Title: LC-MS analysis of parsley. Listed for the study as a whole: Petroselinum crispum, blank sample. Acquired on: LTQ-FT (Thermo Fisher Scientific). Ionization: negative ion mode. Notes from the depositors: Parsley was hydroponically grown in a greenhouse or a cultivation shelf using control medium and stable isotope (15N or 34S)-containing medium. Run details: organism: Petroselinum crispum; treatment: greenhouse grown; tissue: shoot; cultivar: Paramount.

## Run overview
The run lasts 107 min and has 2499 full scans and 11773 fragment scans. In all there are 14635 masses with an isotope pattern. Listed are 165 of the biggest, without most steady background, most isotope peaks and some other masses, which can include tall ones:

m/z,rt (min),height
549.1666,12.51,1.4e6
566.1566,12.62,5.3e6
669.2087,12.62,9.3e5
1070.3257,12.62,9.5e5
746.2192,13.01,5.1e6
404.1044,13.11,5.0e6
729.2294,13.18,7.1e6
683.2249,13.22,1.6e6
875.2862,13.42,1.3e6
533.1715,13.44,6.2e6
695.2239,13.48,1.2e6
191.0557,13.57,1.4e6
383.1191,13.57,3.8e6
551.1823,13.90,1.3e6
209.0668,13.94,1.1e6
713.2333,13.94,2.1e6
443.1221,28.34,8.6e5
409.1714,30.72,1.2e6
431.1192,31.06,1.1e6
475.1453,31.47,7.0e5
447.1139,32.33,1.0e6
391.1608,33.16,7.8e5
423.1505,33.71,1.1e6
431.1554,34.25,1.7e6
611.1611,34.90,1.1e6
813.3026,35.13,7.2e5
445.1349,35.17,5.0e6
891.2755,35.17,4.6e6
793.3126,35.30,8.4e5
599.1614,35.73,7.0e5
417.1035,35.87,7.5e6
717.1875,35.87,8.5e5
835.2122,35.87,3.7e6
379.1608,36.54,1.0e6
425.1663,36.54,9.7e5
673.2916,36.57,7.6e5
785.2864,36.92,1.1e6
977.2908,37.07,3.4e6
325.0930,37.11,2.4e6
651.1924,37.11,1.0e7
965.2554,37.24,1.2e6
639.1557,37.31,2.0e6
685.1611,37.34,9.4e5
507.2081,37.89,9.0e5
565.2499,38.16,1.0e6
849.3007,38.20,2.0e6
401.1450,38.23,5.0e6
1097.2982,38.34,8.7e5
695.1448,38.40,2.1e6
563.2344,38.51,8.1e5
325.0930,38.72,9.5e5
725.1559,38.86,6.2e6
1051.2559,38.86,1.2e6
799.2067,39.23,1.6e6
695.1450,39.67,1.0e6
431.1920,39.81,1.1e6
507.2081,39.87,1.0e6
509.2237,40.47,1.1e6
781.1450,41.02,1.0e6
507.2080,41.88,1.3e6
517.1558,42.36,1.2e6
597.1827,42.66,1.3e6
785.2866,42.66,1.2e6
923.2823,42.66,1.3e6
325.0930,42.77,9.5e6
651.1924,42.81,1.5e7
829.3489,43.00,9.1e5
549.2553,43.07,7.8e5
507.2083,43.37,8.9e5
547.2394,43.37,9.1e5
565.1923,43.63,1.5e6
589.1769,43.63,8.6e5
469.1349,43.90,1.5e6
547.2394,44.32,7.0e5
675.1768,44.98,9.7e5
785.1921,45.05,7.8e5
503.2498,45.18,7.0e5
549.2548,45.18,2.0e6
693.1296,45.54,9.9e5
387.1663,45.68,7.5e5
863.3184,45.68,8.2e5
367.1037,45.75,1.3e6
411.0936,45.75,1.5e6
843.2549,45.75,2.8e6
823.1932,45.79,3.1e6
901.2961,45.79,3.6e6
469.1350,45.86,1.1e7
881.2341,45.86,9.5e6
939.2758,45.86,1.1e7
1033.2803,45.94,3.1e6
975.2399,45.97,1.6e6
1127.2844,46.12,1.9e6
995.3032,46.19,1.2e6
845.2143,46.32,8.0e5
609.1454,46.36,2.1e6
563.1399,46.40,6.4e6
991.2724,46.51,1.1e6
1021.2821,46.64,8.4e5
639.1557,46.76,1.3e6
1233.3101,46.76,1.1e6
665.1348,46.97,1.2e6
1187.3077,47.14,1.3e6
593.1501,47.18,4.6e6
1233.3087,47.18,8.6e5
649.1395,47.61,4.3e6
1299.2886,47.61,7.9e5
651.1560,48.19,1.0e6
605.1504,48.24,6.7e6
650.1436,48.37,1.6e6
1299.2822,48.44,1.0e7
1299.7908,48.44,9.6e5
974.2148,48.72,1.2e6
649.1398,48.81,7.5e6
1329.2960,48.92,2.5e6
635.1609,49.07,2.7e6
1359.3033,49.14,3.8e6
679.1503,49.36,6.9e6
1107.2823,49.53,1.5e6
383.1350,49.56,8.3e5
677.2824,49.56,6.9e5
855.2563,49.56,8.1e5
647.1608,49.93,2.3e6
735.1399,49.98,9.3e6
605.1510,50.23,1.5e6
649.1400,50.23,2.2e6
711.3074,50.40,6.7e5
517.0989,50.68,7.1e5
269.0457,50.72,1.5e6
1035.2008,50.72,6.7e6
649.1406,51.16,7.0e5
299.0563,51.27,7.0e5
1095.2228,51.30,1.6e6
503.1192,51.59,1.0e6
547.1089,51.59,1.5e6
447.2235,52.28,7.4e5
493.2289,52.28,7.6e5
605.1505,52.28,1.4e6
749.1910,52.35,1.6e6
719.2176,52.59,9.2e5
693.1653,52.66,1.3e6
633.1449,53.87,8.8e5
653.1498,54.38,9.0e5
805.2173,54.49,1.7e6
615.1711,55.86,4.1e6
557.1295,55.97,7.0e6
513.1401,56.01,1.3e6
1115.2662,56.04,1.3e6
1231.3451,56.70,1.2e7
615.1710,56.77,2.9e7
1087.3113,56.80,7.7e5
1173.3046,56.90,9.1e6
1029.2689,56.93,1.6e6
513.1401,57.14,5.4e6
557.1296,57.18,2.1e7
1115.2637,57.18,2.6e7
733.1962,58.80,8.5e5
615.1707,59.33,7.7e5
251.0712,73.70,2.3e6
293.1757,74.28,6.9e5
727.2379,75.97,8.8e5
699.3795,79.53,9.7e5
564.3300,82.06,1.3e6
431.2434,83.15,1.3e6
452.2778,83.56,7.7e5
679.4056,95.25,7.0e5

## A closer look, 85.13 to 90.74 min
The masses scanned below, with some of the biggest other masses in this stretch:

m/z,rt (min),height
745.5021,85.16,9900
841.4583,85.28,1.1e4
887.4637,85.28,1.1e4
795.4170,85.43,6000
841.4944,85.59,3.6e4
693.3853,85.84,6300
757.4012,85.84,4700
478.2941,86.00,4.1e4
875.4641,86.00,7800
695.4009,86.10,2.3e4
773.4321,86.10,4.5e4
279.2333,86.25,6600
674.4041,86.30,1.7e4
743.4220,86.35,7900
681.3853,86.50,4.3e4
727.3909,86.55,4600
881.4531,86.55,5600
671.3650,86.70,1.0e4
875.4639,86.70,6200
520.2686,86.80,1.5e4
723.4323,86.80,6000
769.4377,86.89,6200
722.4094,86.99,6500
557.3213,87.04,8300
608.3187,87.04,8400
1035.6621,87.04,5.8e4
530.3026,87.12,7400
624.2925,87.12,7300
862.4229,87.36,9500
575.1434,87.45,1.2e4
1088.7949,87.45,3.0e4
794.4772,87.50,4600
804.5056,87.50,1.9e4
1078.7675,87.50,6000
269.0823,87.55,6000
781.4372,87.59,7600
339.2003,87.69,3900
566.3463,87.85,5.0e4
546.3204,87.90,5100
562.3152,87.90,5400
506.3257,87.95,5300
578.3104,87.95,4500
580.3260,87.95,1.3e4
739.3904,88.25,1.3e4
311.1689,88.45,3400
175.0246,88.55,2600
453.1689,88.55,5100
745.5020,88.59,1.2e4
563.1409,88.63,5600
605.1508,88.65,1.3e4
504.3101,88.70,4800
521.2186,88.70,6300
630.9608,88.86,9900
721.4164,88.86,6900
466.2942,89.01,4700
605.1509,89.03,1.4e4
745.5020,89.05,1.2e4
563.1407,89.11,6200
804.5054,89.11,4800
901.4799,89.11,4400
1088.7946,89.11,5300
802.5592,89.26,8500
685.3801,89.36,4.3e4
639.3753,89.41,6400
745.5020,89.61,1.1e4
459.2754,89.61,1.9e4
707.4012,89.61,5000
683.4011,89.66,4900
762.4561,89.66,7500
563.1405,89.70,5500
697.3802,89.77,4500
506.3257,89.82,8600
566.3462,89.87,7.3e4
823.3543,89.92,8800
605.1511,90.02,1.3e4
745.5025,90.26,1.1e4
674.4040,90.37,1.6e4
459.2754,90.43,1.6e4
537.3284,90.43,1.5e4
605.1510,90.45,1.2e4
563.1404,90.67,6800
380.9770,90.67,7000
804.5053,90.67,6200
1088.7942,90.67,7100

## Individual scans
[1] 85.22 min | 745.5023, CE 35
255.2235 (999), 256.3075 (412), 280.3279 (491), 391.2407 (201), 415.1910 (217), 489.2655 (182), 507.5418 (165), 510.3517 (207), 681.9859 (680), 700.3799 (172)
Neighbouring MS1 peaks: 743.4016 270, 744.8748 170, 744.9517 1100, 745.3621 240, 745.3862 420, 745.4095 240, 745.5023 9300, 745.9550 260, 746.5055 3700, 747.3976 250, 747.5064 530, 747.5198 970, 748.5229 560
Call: Best ion formula, uncertain: C40H74O10P-.

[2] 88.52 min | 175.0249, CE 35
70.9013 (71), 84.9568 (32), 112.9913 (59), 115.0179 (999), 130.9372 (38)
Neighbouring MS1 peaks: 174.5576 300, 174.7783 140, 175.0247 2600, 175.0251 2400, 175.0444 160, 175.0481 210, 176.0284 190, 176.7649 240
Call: Reads as inorganic or metal-containing ion. A better scan would help confirm this. Confidence 0.78. The spectrum may be mixed.

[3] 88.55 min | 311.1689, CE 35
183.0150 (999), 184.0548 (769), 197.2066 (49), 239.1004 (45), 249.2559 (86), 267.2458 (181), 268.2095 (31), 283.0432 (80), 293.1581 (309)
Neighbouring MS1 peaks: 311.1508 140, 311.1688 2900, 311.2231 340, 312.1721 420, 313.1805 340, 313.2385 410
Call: Best ion formula, uncertain: C17H27O3S-. A better scan would help confirm this.

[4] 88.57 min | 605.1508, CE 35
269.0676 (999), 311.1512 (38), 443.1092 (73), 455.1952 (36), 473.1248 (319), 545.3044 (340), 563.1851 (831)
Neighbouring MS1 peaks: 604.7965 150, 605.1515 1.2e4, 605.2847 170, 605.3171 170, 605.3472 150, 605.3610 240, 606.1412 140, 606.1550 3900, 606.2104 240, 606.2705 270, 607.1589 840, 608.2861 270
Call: Composition C28H29O15-; not identified further. Confidence 0.97.
Assigned peaks: 473.1248 C27H21O8- | 269.0676 C12H13O7-

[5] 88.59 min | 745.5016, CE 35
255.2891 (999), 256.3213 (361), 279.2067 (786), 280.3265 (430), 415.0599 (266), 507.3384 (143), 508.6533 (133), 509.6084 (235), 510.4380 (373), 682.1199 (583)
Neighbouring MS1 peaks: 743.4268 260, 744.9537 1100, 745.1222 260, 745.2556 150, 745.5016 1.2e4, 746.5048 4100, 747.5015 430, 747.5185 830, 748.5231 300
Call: Best ion formula, uncertain: C40H74O10P-. Some main peaks are unassigned, so the spectrum may be mixed.

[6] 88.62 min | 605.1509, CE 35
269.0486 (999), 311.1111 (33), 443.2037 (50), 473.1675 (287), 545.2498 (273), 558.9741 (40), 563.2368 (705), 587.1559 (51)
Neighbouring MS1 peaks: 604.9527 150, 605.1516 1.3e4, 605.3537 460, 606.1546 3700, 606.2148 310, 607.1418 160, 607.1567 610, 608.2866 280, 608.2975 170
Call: Composition C28H29O15-; not identified further. A better scan would help confirm this. Some main peaks are unassigned, so the spectrum may be mixed.

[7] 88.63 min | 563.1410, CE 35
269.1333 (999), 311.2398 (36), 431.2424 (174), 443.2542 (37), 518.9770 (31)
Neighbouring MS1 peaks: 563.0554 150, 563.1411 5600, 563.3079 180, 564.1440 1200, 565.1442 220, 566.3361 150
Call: Composition C26H27O14-; not identified further. A better scan would help confirm this. Confidence 0.93.
Candidates for C26H28O14 [M-H]-, with the chance of each: 0.23 Schaftoside, O=c1cc(-c2ccc(O)cc2)oc2c(C3OCC(O)C(O)C3O)c(O)c(C3OC(CO)C(O)C(O)C3O)c(O)c12 | 0.04 Apiin, O=c1cc(-c2ccc(O)cc2)oc2cc(OC3OC(CO)C(O)C(O)C3OC3OCC(O)(CO)C3O)cc(O)c12 | 0.73 none of these
Assigned peaks: 269.1333 C21H17-

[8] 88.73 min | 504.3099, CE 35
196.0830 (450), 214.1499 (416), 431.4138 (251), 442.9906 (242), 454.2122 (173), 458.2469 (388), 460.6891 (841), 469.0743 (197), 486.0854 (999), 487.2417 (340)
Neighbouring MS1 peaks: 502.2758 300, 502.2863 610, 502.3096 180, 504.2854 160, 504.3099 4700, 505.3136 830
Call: Best ion formula, uncertain: C25H47NO7P-. A better scan would help confirm this. Some main peaks are unassigned, so the spectrum may be mixed.

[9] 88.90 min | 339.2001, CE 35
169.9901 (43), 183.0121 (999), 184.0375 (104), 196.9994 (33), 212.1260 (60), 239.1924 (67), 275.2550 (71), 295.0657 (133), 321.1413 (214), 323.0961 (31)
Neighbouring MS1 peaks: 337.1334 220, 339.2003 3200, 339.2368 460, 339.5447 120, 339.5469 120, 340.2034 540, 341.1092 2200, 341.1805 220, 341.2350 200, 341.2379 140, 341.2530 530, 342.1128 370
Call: Ranked ion formulas (unconfirmed): C19H31O3S-, score 0.13.

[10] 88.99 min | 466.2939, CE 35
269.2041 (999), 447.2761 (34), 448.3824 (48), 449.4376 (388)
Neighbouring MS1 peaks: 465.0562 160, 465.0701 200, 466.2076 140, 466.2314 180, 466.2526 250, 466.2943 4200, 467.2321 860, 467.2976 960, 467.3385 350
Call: A weak lead: LPC 14:0, C22H46NO7P, [M-H]-. Confidence 0.65.

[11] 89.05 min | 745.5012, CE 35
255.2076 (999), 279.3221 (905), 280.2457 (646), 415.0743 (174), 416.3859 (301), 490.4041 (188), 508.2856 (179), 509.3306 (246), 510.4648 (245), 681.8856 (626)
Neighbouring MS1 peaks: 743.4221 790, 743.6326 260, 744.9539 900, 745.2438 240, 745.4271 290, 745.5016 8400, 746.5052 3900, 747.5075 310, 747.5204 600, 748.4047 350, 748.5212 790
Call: Best ion formula, uncertain: C40H74O10P-. A better scan would help confirm this. Some main peaks are unassigned, so the spectrum may be mixed.

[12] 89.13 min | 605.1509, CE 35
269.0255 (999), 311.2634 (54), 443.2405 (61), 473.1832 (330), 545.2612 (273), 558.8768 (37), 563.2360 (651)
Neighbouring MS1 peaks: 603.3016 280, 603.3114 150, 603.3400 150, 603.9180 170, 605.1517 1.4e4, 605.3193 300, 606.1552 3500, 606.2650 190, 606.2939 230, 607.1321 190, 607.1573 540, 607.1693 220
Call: Best ion formula, uncertain: C28H29O15-. A better scan would help confirm this. Confidence 0.70.
Assigned peaks: 473.1832 C25H29O9-

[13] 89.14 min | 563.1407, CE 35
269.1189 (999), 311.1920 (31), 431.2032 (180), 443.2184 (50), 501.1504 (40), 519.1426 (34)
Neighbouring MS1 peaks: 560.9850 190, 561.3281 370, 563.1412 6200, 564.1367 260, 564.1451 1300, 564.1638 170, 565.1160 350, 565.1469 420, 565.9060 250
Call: Best ion formula, uncertain: C26H27O14-. A better scan would help confirm this. Confidence 0.70.
Candidates for C26H28O14 [M-H]-, with the chance of each: 0.15 Apiin, O=c1cc(-c2ccc(O)cc2)oc2cc(OC3OC(CO)C(O)C(O)C3OC3OCC(O)(CO)C3O)cc(O)c12 | 0.85 none of these
Assigned peaks: 269.1189 C17H17O3-

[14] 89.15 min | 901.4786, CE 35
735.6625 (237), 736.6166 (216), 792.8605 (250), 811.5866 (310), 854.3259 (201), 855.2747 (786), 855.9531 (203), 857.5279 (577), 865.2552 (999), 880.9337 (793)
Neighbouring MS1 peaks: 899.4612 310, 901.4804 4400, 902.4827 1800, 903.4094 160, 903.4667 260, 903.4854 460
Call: Best ion formula, uncertain: C45H73O18-. A better scan would help confirm this. Some main peaks are unassigned, so the spectrum may be mixed.

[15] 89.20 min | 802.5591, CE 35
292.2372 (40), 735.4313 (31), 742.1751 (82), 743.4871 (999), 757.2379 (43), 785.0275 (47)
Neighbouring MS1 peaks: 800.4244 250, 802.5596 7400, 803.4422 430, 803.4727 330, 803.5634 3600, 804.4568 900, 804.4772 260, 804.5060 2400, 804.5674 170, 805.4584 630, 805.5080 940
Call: Composition C43H81NO10P-; not identified further. Confidence 0.92. Class: Glycerophospholipids.
Assigned peaks: 743.4871 C40H72O10P-

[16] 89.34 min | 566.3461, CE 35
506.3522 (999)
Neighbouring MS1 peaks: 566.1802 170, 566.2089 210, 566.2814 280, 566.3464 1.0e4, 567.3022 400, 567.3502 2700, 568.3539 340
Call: Best ion formula, uncertain: C27H53NO9P-. A better scan would help confirm this. Some main peaks are unassigned, so the spectrum may be mixed.

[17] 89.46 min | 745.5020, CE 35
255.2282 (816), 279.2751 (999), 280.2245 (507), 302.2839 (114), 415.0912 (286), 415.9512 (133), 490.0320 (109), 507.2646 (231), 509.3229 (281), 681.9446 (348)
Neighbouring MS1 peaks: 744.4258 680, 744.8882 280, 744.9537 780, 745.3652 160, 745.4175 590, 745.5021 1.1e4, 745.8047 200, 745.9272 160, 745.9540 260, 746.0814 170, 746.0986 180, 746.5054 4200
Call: Best ion formula, uncertain: C40H74O10P-. Some main peaks are unassigned, so the spectrum may be mixed.

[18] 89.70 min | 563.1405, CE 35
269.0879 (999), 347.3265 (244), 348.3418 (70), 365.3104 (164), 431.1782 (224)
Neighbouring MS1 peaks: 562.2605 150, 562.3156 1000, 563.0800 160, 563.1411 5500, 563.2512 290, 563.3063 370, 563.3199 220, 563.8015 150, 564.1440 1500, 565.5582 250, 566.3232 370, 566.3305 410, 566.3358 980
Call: Ion C26H27O14-, likely [M-H]- of C26H28O14; structure open. A better scan would help confirm this. Confidence 0.75.
Candidates for C26H28O14 [M-H]-, with the chance of each: 0.24 Apiin, O=c1cc(-c2ccc(O)cc2)oc2cc(OC3OC(CO)C(O)C(O)C3OC3OCC(O)(CO)C3O)cc(O)c12 | 0.04 O=c1cc(-c2ccc(O)cc2)oc2cc(OC3OC(CO)C(OC4OCC(O)(CO)C4O)C(O)C3O)cc(O)c12 | 0.03 lucidin 3-O-beta-primveroside, O=C1c2ccccc2C(=O)c2c1cc(OC1OC(COC3OCC(O)C(O)C3O)C(O)C(O)C1O)c(CO)c2O | 0.03 O=c1cc(-c2ccc(OC3OC(CO)C(OC4OC(CO)C(O)C4O)C(O)C3O)cc2)oc2cc(O)cc(O)c12 | 0.66 none of these
Assigned peaks: 269.0879 C9H17O9-

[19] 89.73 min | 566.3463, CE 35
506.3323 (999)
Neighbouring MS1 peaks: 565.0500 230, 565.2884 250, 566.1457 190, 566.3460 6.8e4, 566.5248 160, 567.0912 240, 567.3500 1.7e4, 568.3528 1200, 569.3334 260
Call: Composition C27H53NO9P-; not identified further. A better scan would help confirm this.

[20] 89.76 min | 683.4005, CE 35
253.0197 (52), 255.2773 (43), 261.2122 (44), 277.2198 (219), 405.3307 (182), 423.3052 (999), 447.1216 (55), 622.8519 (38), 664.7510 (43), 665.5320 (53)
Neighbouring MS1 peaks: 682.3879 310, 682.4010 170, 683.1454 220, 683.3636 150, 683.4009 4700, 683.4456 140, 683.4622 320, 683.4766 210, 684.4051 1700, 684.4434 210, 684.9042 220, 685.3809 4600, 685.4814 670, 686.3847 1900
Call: Best ion formula, uncertain: C36H59O12-. A better scan would help confirm this. Some main peaks are unassigned, so the spectrum may be mixed.

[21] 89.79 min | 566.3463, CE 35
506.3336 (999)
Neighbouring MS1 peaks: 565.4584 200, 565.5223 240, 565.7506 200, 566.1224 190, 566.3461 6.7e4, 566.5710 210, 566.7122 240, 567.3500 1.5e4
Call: Best ion formula, uncertain: C27H53NO9P-. A better scan would help confirm this.

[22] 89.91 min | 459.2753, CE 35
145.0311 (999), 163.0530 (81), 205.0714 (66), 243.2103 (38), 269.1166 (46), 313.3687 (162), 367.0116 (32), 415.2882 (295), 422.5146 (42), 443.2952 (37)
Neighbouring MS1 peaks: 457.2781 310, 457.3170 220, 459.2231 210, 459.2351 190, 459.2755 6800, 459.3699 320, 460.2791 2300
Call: Best ion formula, uncertain: C27H39O6-. Some main peaks are unassigned, so the spectrum may be mixed.

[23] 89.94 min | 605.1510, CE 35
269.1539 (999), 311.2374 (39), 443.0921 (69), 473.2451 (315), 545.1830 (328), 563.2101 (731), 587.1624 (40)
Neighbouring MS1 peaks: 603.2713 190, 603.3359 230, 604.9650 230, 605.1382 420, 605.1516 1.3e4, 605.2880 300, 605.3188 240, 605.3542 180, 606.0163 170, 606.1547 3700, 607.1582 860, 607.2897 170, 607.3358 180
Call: Best ion formula, uncertain: C28H29O15-. A better scan would help confirm this. Some main peaks are unassigned, so the spectrum may be mixed.

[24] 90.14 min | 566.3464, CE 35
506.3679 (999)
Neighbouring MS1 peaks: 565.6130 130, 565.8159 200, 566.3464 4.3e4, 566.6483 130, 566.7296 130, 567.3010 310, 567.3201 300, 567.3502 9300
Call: Best ion formula, uncertain: C27H53NO9P-. A better scan would help confirm this.

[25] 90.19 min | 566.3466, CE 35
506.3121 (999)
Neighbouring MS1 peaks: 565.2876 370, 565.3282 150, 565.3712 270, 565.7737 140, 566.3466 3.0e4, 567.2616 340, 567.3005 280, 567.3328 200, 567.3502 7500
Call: Best ion formula, uncertain: C27H53NO9P-. A better scan would help confirm this. Some main peaks are unassigned, so the spectrum may be mixed.

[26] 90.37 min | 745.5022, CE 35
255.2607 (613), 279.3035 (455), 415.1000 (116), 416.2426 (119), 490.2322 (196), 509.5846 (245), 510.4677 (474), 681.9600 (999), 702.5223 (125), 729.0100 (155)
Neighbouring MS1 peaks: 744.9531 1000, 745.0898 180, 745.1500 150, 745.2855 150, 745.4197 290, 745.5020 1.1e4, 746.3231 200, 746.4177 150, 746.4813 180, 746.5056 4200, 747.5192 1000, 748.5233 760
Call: Best ion formula, uncertain: C40H74O10P-. Some main peaks are unassigned, so the spectrum may be mixed.

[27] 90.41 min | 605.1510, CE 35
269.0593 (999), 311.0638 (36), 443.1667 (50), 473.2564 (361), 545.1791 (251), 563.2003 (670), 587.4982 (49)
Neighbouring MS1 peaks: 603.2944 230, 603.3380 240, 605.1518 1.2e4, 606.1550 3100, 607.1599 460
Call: Best ion formula, uncertain: C28H29O15-. A better scan would help confirm this. Some main peaks are unassigned, so the spectrum may be mixed.

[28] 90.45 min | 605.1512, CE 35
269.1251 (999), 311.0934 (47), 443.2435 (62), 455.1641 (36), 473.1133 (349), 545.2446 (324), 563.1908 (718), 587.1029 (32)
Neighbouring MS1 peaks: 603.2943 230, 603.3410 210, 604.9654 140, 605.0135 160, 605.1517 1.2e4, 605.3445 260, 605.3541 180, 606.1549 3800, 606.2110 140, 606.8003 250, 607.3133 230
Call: Best ion formula, uncertain: C28H29O15-. A better scan would help confirm this.

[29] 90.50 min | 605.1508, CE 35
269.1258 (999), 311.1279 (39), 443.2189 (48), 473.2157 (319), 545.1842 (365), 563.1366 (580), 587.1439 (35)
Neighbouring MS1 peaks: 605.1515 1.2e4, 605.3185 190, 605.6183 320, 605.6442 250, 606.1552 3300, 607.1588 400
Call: Best ion formula, uncertain: C28H29O15-. A better scan would help confirm this.

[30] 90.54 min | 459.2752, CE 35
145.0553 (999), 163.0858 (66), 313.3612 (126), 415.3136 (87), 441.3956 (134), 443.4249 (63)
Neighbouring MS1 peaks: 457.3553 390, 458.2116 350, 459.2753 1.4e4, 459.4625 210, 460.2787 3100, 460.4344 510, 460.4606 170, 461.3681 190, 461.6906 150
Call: Best ion formula, uncertain: C27H39O6-. Some main peaks are unassigned, so the spectrum may be mixed.

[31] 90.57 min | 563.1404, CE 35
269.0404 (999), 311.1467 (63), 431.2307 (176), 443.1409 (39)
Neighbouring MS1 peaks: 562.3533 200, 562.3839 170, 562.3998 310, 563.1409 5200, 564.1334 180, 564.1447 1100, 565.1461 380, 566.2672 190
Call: Ion C26H27O14-, likely [M-H]- of C26H28O14; structure open. Confidence 0.92.

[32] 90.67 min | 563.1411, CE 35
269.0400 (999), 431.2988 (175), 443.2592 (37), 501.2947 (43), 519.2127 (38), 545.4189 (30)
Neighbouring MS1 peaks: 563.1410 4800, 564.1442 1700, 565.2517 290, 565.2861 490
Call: Ion C26H27O14-, likely [M-H]- of C26H28O14; structure open. A better scan would help confirm this. Confidence 0.90.
Candidates for C26H28O14 [M-H]-, with the chance of each: 0.29 Apiin, O=c1cc(-c2ccc(O)cc2)oc2cc(OC3OC(CO)C(O)C(O)C3OC3OCC(O)(CO)C3O)cc(O)c12 | 0.04 7-O-[beta-arabinopyranosyl-(1->6)-glucosyl]apigenin, O=c1cc(-c2ccc(O)cc2)oc2cc(OC3OC(COC4OCC(O)C(O)C4O)C(O)C(O)C3O)cc(O)c12 | 0.03 Ambocin, O=c1c(-c2ccc(O)cc2)coc2cc(OC3OC(COC4OCC(O)(CO)C4O)C(O)C(O)C3O)cc(O)c12 | 0.03 O=c1cc(-c2ccc(O)cc2)oc2cc(OC3OC(CO)C(OC4OCC(O)(CO)C4O)C(O)C3O)cc(O)c12 | 0.03 O=c1cc(-c2ccc(O)cc2)oc2cc(OC3OC(CO)C(O)C(O)C3OC3OCC(O)C(O)C3O)cc(O)c12 | 0.58 none of these

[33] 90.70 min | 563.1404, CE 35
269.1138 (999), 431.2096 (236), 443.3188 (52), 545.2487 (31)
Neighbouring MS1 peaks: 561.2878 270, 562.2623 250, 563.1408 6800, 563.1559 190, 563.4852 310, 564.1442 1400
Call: Composition C26H27O14-; not identified further. A better scan would help confirm this. Some main peaks are unassigned, so the spectrum may be mixed.

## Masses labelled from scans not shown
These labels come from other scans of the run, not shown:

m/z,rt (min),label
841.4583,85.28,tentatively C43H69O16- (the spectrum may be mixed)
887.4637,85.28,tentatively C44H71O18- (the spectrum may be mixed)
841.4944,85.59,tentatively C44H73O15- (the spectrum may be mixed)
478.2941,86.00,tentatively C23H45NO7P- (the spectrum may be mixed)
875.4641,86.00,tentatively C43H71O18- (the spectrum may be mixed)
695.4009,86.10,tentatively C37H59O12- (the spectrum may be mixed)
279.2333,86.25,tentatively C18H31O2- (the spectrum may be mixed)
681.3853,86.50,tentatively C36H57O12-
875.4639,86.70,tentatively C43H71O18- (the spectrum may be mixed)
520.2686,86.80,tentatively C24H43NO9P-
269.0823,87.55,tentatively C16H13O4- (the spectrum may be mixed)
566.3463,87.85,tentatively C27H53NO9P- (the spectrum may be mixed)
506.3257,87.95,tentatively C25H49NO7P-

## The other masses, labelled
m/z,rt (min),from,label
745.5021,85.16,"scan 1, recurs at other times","tentatively C40H74O10P- (perhaps background, or a peak's tail)"
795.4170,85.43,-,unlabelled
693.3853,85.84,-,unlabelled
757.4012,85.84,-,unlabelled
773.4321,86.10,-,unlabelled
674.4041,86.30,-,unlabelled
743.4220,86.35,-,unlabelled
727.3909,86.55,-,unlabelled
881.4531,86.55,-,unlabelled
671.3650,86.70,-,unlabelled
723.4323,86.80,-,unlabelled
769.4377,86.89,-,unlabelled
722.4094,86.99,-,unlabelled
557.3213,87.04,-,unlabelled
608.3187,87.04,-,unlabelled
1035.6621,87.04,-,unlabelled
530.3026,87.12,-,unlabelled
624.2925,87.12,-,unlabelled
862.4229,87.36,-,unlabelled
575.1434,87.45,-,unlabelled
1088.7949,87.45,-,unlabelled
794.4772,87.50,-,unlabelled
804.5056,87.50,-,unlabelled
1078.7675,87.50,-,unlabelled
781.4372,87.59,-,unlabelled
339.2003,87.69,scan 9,unlabelled
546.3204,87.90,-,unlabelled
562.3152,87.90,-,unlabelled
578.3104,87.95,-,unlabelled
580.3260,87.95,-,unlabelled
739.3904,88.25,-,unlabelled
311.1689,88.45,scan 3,tentatively C17H27O3S-
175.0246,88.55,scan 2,probably an inorganic or metal-containing ion
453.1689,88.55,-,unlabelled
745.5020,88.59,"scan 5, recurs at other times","tentatively C40H74O10P- (the spectrum may be mixed) (perhaps background, or a peak's tail)"
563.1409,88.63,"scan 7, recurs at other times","probably C26H27O14- (perhaps background, or a peak's tail)"
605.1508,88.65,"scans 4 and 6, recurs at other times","C28H29O15- (perhaps background, or a peak's tail)"
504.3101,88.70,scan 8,tentatively C25H47NO7P- (the spectrum may be mixed)
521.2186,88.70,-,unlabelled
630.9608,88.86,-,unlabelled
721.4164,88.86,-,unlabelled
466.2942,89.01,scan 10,"tentatively LPC 14:0, C22H46NO7P [M-H]-"
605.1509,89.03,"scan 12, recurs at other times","tentatively C28H29O15- (perhaps background, or a peak's tail)"
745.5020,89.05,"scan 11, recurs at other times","tentatively C40H74O10P- (the spectrum may be mixed) (perhaps background, or a peak's tail)"
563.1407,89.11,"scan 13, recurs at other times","tentatively C26H27O14- (perhaps background, or a peak's tail)"
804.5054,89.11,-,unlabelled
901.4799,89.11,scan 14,tentatively C45H73O18- (the spectrum may be mixed)
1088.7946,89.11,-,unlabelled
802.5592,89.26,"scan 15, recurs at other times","C43H81NO10P- (perhaps background, or a peak's tail)"
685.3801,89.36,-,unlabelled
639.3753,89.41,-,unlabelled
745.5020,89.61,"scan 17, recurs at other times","tentatively C40H74O10P- (the spectrum may be mixed) (perhaps background, or a peak's tail)"
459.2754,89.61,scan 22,tentatively C27H39O6- (the spectrum may be mixed)
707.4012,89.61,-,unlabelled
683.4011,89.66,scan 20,tentatively C36H59O12- (the spectrum may be mixed)
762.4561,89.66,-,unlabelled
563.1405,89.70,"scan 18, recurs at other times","probably C26H28O14 [M-H]- (perhaps background, or a peak's tail)"
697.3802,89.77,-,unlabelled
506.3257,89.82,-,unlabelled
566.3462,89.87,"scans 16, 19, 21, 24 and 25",tentatively C27H53NO9P- (the spectrum may be mixed)
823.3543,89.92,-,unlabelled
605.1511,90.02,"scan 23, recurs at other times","tentatively C28H29O15- (the spectrum may be mixed) (perhaps background, or a peak's tail)"
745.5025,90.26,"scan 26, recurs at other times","tentatively C40H74O10P- (the spectrum may be mixed) (perhaps background, or a peak's tail)"
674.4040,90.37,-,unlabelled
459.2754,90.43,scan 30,tentatively C27H39O6- (the spectrum may be mixed)
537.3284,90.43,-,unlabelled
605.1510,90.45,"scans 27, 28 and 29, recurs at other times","tentatively C28H29O15- (the spectrum may be mixed) (perhaps background, or a peak's tail)"
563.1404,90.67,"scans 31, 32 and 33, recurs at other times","probably C26H28O14 [M-H]- (perhaps background, or a peak's tail)"
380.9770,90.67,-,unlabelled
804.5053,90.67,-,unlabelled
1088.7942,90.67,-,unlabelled